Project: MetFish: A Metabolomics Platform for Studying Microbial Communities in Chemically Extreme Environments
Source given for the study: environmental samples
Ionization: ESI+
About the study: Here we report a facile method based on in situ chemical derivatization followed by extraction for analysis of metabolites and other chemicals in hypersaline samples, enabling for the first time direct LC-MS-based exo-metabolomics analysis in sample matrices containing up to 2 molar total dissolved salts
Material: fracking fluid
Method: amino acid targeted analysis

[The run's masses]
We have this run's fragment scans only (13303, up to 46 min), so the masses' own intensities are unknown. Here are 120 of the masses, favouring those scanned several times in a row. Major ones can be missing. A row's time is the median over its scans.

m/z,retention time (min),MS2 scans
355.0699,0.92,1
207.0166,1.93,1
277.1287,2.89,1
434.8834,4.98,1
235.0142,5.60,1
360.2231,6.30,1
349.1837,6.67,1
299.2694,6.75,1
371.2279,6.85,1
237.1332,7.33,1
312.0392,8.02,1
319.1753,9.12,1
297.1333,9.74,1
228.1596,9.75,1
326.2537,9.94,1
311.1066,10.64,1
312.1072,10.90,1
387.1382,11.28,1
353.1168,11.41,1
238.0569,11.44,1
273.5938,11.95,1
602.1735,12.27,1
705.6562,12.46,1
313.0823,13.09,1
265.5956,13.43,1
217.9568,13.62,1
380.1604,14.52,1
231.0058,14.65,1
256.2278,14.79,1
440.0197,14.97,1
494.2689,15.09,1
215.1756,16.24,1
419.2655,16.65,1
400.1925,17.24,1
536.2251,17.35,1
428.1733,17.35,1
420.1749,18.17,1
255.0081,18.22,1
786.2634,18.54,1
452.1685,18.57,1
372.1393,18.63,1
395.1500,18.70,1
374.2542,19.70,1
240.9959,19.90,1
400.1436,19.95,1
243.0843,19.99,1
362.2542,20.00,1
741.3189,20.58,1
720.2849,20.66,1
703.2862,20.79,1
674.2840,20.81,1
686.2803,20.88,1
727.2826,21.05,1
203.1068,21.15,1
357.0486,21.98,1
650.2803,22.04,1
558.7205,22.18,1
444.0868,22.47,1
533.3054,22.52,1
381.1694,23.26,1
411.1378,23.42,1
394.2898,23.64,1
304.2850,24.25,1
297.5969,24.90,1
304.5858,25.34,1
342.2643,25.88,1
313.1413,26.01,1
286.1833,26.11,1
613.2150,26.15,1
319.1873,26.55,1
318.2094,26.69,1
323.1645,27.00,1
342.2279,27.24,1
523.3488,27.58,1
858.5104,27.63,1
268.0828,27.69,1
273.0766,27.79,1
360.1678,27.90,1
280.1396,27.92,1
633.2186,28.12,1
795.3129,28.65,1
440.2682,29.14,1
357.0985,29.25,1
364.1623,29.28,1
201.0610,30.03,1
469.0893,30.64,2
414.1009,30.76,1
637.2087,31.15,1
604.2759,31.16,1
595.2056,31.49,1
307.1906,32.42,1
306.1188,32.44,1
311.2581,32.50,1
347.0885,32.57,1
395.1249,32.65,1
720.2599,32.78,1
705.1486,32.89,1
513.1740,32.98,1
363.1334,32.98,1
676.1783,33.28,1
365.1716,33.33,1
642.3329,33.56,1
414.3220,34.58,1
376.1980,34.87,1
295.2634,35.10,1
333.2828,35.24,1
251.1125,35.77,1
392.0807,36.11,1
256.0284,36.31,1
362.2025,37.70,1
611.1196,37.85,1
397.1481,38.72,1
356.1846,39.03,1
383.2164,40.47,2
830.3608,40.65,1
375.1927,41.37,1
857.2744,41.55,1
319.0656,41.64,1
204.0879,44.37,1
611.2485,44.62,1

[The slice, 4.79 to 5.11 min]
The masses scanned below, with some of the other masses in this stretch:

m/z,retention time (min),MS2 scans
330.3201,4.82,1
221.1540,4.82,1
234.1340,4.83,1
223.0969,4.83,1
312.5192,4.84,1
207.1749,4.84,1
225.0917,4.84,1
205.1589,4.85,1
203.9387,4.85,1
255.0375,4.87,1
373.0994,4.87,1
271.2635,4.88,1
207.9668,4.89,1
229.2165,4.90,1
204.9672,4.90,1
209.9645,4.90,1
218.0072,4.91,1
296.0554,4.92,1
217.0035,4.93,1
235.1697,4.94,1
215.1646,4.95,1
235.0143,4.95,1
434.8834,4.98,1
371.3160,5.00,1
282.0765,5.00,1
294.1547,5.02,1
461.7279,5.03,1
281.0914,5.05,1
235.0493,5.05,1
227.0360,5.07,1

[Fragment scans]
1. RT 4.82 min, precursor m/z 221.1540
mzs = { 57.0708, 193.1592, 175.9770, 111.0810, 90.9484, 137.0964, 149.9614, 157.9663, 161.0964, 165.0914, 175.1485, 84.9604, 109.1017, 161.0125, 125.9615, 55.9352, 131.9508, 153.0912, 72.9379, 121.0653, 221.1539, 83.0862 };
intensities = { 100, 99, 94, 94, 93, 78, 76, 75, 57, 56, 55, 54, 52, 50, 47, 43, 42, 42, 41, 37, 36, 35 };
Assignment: The ion is C14H21O2+. Some main peaks are unassigned, so the spectrum may be mixed.

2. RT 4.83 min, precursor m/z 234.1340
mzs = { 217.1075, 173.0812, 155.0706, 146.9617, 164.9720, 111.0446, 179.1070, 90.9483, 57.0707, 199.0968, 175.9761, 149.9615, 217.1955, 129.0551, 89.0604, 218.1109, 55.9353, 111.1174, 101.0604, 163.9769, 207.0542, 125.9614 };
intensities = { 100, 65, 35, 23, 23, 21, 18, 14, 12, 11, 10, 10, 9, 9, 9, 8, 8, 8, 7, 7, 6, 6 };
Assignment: The ion is C10H20NO5+.
Assigned peaks:
  m/z 57.0707 C4H9+ loss of C6H11NO5
  m/z 89.0604 C4H9O2+ loss of C6H11NO3
  m/z 101.0604 C5H9O2+ loss of C5H11NO3
  m/z 111.0446 C6H7O2+
  m/z 111.1174 C8H15+ loss of C2H5NO5
  m/z 129.0551 C6H9O3+ loss of C4H11NO2
  m/z 155.0706 C8H11O3+
  m/z 173.0812 C8H13O4+ loss of C2H7NO
  m/z 199.0968 C10H15O4+ loss of H2O + NH3
  m/z 217.1075 C10H17O5+ loss of NH3

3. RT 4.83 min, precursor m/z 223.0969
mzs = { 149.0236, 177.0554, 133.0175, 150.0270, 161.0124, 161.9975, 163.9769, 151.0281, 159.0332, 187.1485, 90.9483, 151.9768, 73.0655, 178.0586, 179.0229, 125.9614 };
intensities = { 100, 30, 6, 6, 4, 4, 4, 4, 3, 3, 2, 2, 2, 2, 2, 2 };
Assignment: Likely Diethyl phthalate, CCOC(=O)c1ccccc1C(=O)OCC (C12H14O4, [M+H]+).
Assigned peaks:
  m/z 149.0236 C8H5O3+ loss of C4H10O
  m/z 177.0554 C10H9O3+ loss of C2H6O
Structure candidates for C12H14O4 [M+H]+, most likely first:
  Diethyl phthalate, CCOC(=O)c1ccccc1C(=O)OCC, p=0.84
  not listed, p=0.16

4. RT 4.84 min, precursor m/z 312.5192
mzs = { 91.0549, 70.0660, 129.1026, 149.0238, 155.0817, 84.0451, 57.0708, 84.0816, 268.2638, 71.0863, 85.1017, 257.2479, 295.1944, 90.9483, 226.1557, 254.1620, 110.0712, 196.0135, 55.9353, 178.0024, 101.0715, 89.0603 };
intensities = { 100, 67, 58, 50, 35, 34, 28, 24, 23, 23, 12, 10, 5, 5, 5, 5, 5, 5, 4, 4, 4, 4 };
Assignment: Low-mass fragments fit 91.0549 C7H7+, 85.1017 C6H13+, 84.0816 C5H10N+, 84.0451 C4H6NO+, 71.0863 C5H11+, 70.0660 C4H8N+, 57.0708 C4H9+. Formula: undetermined. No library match.

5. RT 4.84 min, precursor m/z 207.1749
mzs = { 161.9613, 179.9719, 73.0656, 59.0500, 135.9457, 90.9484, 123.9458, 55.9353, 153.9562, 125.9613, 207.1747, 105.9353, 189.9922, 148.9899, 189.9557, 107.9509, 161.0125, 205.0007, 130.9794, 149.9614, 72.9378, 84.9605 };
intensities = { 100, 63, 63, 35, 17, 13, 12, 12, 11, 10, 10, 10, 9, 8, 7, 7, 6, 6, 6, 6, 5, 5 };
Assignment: Likely formula C14H22O ([M+H]+, ion C14H23O+). Some main peaks are unassigned, so the spectrum may be mixed.

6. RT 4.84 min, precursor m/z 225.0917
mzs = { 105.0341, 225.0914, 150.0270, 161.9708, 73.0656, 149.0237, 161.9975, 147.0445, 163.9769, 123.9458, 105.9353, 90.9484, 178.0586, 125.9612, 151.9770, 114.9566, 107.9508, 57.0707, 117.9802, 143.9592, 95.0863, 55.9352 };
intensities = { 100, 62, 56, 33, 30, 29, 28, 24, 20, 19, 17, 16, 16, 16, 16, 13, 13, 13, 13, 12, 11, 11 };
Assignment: Likely formula C15H12O2 ([M+H]+, ion C15H13O2+). Some main peaks are unassigned, so the spectrum may be mixed.

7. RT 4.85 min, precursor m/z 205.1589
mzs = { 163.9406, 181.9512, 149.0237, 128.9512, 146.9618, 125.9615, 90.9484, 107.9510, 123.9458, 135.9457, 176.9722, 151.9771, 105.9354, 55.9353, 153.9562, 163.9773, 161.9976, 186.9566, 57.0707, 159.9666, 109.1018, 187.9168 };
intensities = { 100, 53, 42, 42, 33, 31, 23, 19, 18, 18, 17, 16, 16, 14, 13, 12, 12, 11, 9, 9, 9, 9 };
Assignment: Low-mass fragments fit 109.1018 C8H13+, 57.0707 C4H9+. Formula: undetermined. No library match.

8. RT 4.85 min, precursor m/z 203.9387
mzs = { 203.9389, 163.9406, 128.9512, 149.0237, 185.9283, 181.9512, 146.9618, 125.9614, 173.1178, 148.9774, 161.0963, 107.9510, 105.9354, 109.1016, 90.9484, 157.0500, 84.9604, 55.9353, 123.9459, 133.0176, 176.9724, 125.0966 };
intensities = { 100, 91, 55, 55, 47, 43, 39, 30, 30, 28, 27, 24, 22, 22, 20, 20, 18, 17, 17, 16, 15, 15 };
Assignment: Reads as inorganic or metal-containing ion.

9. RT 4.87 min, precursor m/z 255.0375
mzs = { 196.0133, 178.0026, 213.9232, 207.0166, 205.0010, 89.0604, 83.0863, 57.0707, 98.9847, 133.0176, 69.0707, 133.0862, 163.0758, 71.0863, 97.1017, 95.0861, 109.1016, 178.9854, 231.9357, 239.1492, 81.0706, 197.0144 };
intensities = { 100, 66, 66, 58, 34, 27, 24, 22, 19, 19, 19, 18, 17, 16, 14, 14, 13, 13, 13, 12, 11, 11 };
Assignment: Reads as metal adduct ion.

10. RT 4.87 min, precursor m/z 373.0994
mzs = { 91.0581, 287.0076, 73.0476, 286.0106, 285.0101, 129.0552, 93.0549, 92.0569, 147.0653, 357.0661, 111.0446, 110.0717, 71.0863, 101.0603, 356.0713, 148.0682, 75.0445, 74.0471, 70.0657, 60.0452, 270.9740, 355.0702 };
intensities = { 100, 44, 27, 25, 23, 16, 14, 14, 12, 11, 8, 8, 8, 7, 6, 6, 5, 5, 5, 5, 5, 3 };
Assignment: Low-mass fragments fit 129.0552 C6H9O3+, 111.0446 C6H7O2+, 110.0717 C5H8N3+, 101.0603 C5H9O2+, 93.0549 C3H9O3+, 75.0445 C3H7O2+, 71.0863 C5H11+, 70.0657 C4H8N+, 60.0452 C2H6NO+. Formula: undetermined. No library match.

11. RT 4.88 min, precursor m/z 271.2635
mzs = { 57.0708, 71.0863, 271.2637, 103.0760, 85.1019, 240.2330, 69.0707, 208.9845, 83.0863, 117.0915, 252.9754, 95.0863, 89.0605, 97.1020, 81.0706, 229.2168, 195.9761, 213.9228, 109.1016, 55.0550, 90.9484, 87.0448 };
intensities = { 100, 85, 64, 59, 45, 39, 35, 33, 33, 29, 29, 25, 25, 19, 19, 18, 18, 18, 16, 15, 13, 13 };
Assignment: Likely formula C17H34O2 ([M+H]+, ion C17H35O2+).
Assigned peaks:
  m/z 55.0550 C4H7+
  m/z 57.0708 C4H9+
  m/z 69.0707 C5H9+
  m/z 71.0863 C5H11+
  m/z 81.0706 C6H9+
  m/z 83.0863 C6H11+ loss of C11H24O2
  m/z 85.1019 C6H13+ loss of C11H22O2
  m/z 87.0448 C4H7O2+ loss of C13H28
  m/z 95.0863 C7H11+
  m/z 97.1020 C7H13+ loss of C10H22O2
  m/z 103.0760 C5H11O2+ loss of C12H24
  m/z 109.1016 C8H13+
  m/z 117.0915 C6H13O2+ loss of C11H22
  m/z 229.2168 C14H29O2+ loss of C3H6
  m/z 271.2637 C17H35O2+ precursor
Structure candidates for C17H34O2 [M+H]+, most likely first:
  Methyl hexadecanoate, CCCCCCCCCCCCCCCC(=O)OC, p=0.37
  not listed, p=0.63

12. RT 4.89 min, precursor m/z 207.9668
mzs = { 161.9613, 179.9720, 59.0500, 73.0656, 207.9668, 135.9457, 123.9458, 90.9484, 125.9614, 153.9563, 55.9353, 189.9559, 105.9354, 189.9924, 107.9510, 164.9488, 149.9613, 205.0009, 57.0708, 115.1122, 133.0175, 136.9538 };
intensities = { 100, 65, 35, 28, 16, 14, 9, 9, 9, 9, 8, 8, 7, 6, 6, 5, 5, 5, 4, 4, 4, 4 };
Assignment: Reads as inorganic or metal-containing ion.

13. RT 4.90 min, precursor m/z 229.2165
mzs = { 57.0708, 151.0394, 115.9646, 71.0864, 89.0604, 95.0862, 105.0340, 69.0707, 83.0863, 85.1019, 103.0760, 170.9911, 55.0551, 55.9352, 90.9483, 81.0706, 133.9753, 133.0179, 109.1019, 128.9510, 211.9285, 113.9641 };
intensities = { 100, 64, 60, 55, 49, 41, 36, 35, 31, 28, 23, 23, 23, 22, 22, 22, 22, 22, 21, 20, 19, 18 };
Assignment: Likely formula C14H28O2 ([M+H]+, ion C14H29O2+).
Assigned peaks:
  m/z 55.0551 C4H7+ loss of C10H22O2
  m/z 57.0708 C4H9+ loss of C10H20O2
  m/z 69.0707 C5H9+ loss of C9H20O2
  m/z 71.0864 C5H11+ loss of C9H18O2
  m/z 81.0706 C6H9+
  m/z 83.0863 C6H11+ loss of C8H18O2
  m/z 85.1019 C6H13+ loss of C8H16O2
  m/z 95.0862 C7H11+
  m/z 103.0760 C5H11O2+ loss of C9H18
  m/z 109.1019 C8H13+

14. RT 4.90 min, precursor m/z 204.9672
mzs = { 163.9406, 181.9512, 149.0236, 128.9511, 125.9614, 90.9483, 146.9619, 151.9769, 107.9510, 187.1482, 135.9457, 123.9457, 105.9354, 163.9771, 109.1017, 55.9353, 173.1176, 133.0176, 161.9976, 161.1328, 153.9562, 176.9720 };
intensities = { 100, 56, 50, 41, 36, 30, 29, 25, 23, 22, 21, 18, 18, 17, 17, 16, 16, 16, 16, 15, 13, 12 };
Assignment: Reads as inorganic or metal-containing ion.

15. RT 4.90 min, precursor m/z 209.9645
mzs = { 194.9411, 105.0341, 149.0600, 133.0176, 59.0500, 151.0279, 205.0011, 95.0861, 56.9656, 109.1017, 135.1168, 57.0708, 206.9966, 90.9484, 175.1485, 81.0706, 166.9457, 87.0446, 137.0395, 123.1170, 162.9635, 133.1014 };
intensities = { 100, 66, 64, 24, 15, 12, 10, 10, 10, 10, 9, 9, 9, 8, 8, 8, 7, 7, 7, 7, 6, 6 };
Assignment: Formula: undetermined. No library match.

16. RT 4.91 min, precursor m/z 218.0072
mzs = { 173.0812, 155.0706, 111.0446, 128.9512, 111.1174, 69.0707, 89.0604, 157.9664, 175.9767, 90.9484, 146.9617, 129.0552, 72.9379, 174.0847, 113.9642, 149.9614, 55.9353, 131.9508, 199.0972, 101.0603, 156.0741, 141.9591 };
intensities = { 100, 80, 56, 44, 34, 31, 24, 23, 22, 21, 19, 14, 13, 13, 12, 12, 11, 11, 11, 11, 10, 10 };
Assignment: Formula: undetermined. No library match.

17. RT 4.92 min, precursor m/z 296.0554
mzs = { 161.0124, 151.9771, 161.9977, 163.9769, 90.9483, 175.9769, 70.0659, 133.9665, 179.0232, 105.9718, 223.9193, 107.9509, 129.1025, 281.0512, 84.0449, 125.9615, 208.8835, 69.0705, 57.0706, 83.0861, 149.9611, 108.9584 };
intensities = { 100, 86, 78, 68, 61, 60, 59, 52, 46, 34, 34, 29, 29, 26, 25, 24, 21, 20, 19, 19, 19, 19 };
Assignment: Likely iron adduct ion: FeC8H17N4O3Na+.

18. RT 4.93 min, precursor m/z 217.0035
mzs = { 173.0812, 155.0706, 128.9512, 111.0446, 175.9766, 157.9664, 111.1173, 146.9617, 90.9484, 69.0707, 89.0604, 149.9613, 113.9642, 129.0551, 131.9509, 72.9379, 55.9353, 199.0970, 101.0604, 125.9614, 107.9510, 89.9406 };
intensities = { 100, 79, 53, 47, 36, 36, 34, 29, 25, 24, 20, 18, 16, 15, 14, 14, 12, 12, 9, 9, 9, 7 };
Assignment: Reads as inorganic or metal-containing ion.

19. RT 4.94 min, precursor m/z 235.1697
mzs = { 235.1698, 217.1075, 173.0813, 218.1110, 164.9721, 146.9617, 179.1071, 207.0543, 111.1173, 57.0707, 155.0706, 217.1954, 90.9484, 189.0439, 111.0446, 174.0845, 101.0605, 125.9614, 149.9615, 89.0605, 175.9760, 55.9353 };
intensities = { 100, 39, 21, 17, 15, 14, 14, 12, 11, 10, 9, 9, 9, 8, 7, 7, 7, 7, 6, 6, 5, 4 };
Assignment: Likely formula C15H22O2 ([M+H]+, ion C15H23O2+).

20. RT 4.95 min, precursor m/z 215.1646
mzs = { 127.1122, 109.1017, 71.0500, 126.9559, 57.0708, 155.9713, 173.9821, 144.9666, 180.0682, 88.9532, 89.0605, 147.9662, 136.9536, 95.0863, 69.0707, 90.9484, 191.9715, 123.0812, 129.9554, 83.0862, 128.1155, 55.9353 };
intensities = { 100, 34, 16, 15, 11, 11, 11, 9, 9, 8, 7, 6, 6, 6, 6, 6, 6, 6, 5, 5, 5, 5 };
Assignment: Likely formula C12H22O3 ([M+H]+, ion C12H23O3+).
Assigned peaks:
  m/z 57.0708 C4H9+ loss of C8H14O3
  m/z 69.0707 C5H9+ loss of C7H14O3
  m/z 71.0500 C4H7O+ loss of C8H16O2
  m/z 83.0862 C6H11+ loss of C6H12O3
  m/z 95.0863 C7H11+ loss of C5H12O3
  m/z 109.1017 C8H13+ loss of C4H10O3
  m/z 127.1122 C8H15O+ loss of C4H8O2

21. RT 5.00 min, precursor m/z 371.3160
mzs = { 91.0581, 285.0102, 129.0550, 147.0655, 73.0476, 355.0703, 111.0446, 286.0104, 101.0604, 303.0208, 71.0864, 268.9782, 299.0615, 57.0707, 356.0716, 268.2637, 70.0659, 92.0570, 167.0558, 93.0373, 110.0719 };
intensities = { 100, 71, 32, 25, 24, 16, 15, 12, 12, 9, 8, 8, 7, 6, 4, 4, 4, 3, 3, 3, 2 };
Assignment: The ion is C22H43O4+. Some main peaks are unassigned, so the spectrum may be mixed.

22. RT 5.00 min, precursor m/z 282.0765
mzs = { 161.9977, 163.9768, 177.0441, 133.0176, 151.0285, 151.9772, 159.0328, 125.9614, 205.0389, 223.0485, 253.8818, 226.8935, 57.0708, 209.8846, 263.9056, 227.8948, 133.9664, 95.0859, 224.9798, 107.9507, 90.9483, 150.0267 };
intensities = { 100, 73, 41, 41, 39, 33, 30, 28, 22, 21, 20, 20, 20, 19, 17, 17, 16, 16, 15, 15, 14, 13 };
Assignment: Low-mass fragments fit 57.0708 C4H9+. Formula: undetermined. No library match.

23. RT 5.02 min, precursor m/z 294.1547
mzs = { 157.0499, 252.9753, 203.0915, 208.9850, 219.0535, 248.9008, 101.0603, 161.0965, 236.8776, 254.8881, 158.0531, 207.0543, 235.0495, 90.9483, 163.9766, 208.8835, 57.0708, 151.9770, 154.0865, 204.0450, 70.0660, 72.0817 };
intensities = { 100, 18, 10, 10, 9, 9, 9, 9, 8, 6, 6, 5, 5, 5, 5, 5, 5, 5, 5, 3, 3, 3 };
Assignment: Best ion formula, uncertain: C12H24NO7+.
Assigned peaks:
  m/z 57.0708 C4H9+
  m/z 101.0603 C5H9O2+ loss of C7H15NO5
  m/z 154.0865 C8H12NO2+
  m/z 157.0499 C7H9O4+
  m/z 161.0965 C11H13O+
  m/z 203.0915 C9H15O5+ loss of C3H9NO2

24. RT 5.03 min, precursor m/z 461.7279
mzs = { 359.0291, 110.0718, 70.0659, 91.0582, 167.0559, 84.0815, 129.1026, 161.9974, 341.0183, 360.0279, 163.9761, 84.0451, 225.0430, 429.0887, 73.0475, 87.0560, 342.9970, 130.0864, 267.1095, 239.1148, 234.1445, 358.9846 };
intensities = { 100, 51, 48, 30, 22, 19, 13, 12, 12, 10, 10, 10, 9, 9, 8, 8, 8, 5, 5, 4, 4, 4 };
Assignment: Low-mass fragments fit 110.0718 C5H8N3+, 87.0560 C3H7N2O+, 84.0815 C5H10N+, 84.0451 C4H6NO+, 70.0659 C4H8N+. Formula: undetermined. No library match.

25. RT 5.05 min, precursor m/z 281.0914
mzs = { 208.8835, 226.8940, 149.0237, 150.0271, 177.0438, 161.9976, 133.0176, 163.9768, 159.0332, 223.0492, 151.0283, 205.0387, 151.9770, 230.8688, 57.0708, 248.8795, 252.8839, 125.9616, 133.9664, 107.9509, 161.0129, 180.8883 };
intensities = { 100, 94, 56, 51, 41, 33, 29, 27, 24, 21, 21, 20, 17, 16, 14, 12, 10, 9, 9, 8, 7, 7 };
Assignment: Low-mass fragments fit 57.0708 C4H9+. Formula: undetermined. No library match.

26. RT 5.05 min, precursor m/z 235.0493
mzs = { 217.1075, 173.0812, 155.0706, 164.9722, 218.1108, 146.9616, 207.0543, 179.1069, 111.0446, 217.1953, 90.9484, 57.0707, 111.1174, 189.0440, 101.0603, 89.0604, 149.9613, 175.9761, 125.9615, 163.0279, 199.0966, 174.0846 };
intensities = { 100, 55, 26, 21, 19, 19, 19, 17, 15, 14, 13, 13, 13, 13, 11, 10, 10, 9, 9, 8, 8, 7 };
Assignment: Neutral losses: CO to 207.0543, CH2O2 to 189.0440. Low-mass fragments fit 111.0446 C6H7O2+, 101.0603 C5H9O2+, 89.0604 C4H9O2+, 57.0707 C4H9+. Formula: undetermined. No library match.

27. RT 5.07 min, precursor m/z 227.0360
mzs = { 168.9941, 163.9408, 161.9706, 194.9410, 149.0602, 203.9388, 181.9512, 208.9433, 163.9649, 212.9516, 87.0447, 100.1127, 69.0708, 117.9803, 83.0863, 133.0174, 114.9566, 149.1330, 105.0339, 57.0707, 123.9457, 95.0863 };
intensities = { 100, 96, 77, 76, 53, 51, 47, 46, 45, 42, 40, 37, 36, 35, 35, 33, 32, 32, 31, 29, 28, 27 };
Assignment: Low-mass fragments fit 87.0447 C4H7O2+. Formula: undetermined. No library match.

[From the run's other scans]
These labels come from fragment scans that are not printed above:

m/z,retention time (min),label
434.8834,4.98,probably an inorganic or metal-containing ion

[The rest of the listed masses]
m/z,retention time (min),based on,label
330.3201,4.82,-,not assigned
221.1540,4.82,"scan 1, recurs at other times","probably C14H21O2+ (the spectrum may be mixed) (perhaps background, or a peak's tail)"
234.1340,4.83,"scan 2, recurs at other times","C10H20NO5+ (perhaps background, or a peak's tail)"
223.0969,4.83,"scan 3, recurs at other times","likely Diethyl phthalate, C12H14O4 [M+H]+, usually a lab contaminant (perhaps background, or a peak's tail)"
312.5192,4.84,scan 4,not assigned
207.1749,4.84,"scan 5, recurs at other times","probably C14H22O [M+H]+ (the spectrum may be mixed) (perhaps background, or a peak's tail)"
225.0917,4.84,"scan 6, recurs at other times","probably C15H12O2 [M+H]+ (the spectrum may be mixed) (perhaps background, or a peak's tail)"
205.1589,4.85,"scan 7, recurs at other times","not assigned (perhaps background, or a peak's tail)"
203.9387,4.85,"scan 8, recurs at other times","probably an inorganic or metal-containing ion (perhaps background, or a peak's tail)"
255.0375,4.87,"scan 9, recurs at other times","probably a metal adduct ion (perhaps background, or a peak's tail)"
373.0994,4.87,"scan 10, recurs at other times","not assigned (perhaps background, or a peak's tail)"
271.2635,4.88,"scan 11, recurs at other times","probably C17H34O2 [M+H]+ (perhaps background, or a peak's tail)"
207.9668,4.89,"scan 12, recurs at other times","probably an inorganic or metal-containing ion (perhaps background, or a peak's tail)"
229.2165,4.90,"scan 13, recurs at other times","probably C14H28O2 [M+H]+ (perhaps background, or a peak's tail)"
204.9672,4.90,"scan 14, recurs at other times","probably an inorganic or metal-containing ion (perhaps background, or a peak's tail)"
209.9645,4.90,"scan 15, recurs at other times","not assigned (perhaps background, or a peak's tail)"
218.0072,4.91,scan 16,not assigned
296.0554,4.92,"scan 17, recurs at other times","probably an iron adduct ion (perhaps background, or a peak's tail)"
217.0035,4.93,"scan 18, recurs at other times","probably an inorganic or metal-containing ion (perhaps background, or a peak's tail)"
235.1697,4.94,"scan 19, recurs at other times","probably C15H22O2 [M+H]+ (perhaps background, or a peak's tail)"
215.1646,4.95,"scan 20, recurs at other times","probably C12H22O3 [M+H]+ (perhaps background, or a peak's tail)"
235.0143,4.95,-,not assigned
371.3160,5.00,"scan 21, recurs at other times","probably C22H43O4+ (the spectrum may be mixed) (perhaps background, or a peak's tail)"
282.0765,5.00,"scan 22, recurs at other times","not assigned (perhaps background, or a peak's tail)"
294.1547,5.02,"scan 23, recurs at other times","tentatively C12H24NO7+ (perhaps background, or a peak's tail)"
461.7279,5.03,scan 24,not assigned
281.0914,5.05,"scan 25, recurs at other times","not assigned (perhaps background, or a peak's tail)"
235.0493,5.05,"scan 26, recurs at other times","not assigned (perhaps background, or a peak's tail)"
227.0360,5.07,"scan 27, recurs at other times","not assigned (perhaps background, or a peak's tail)"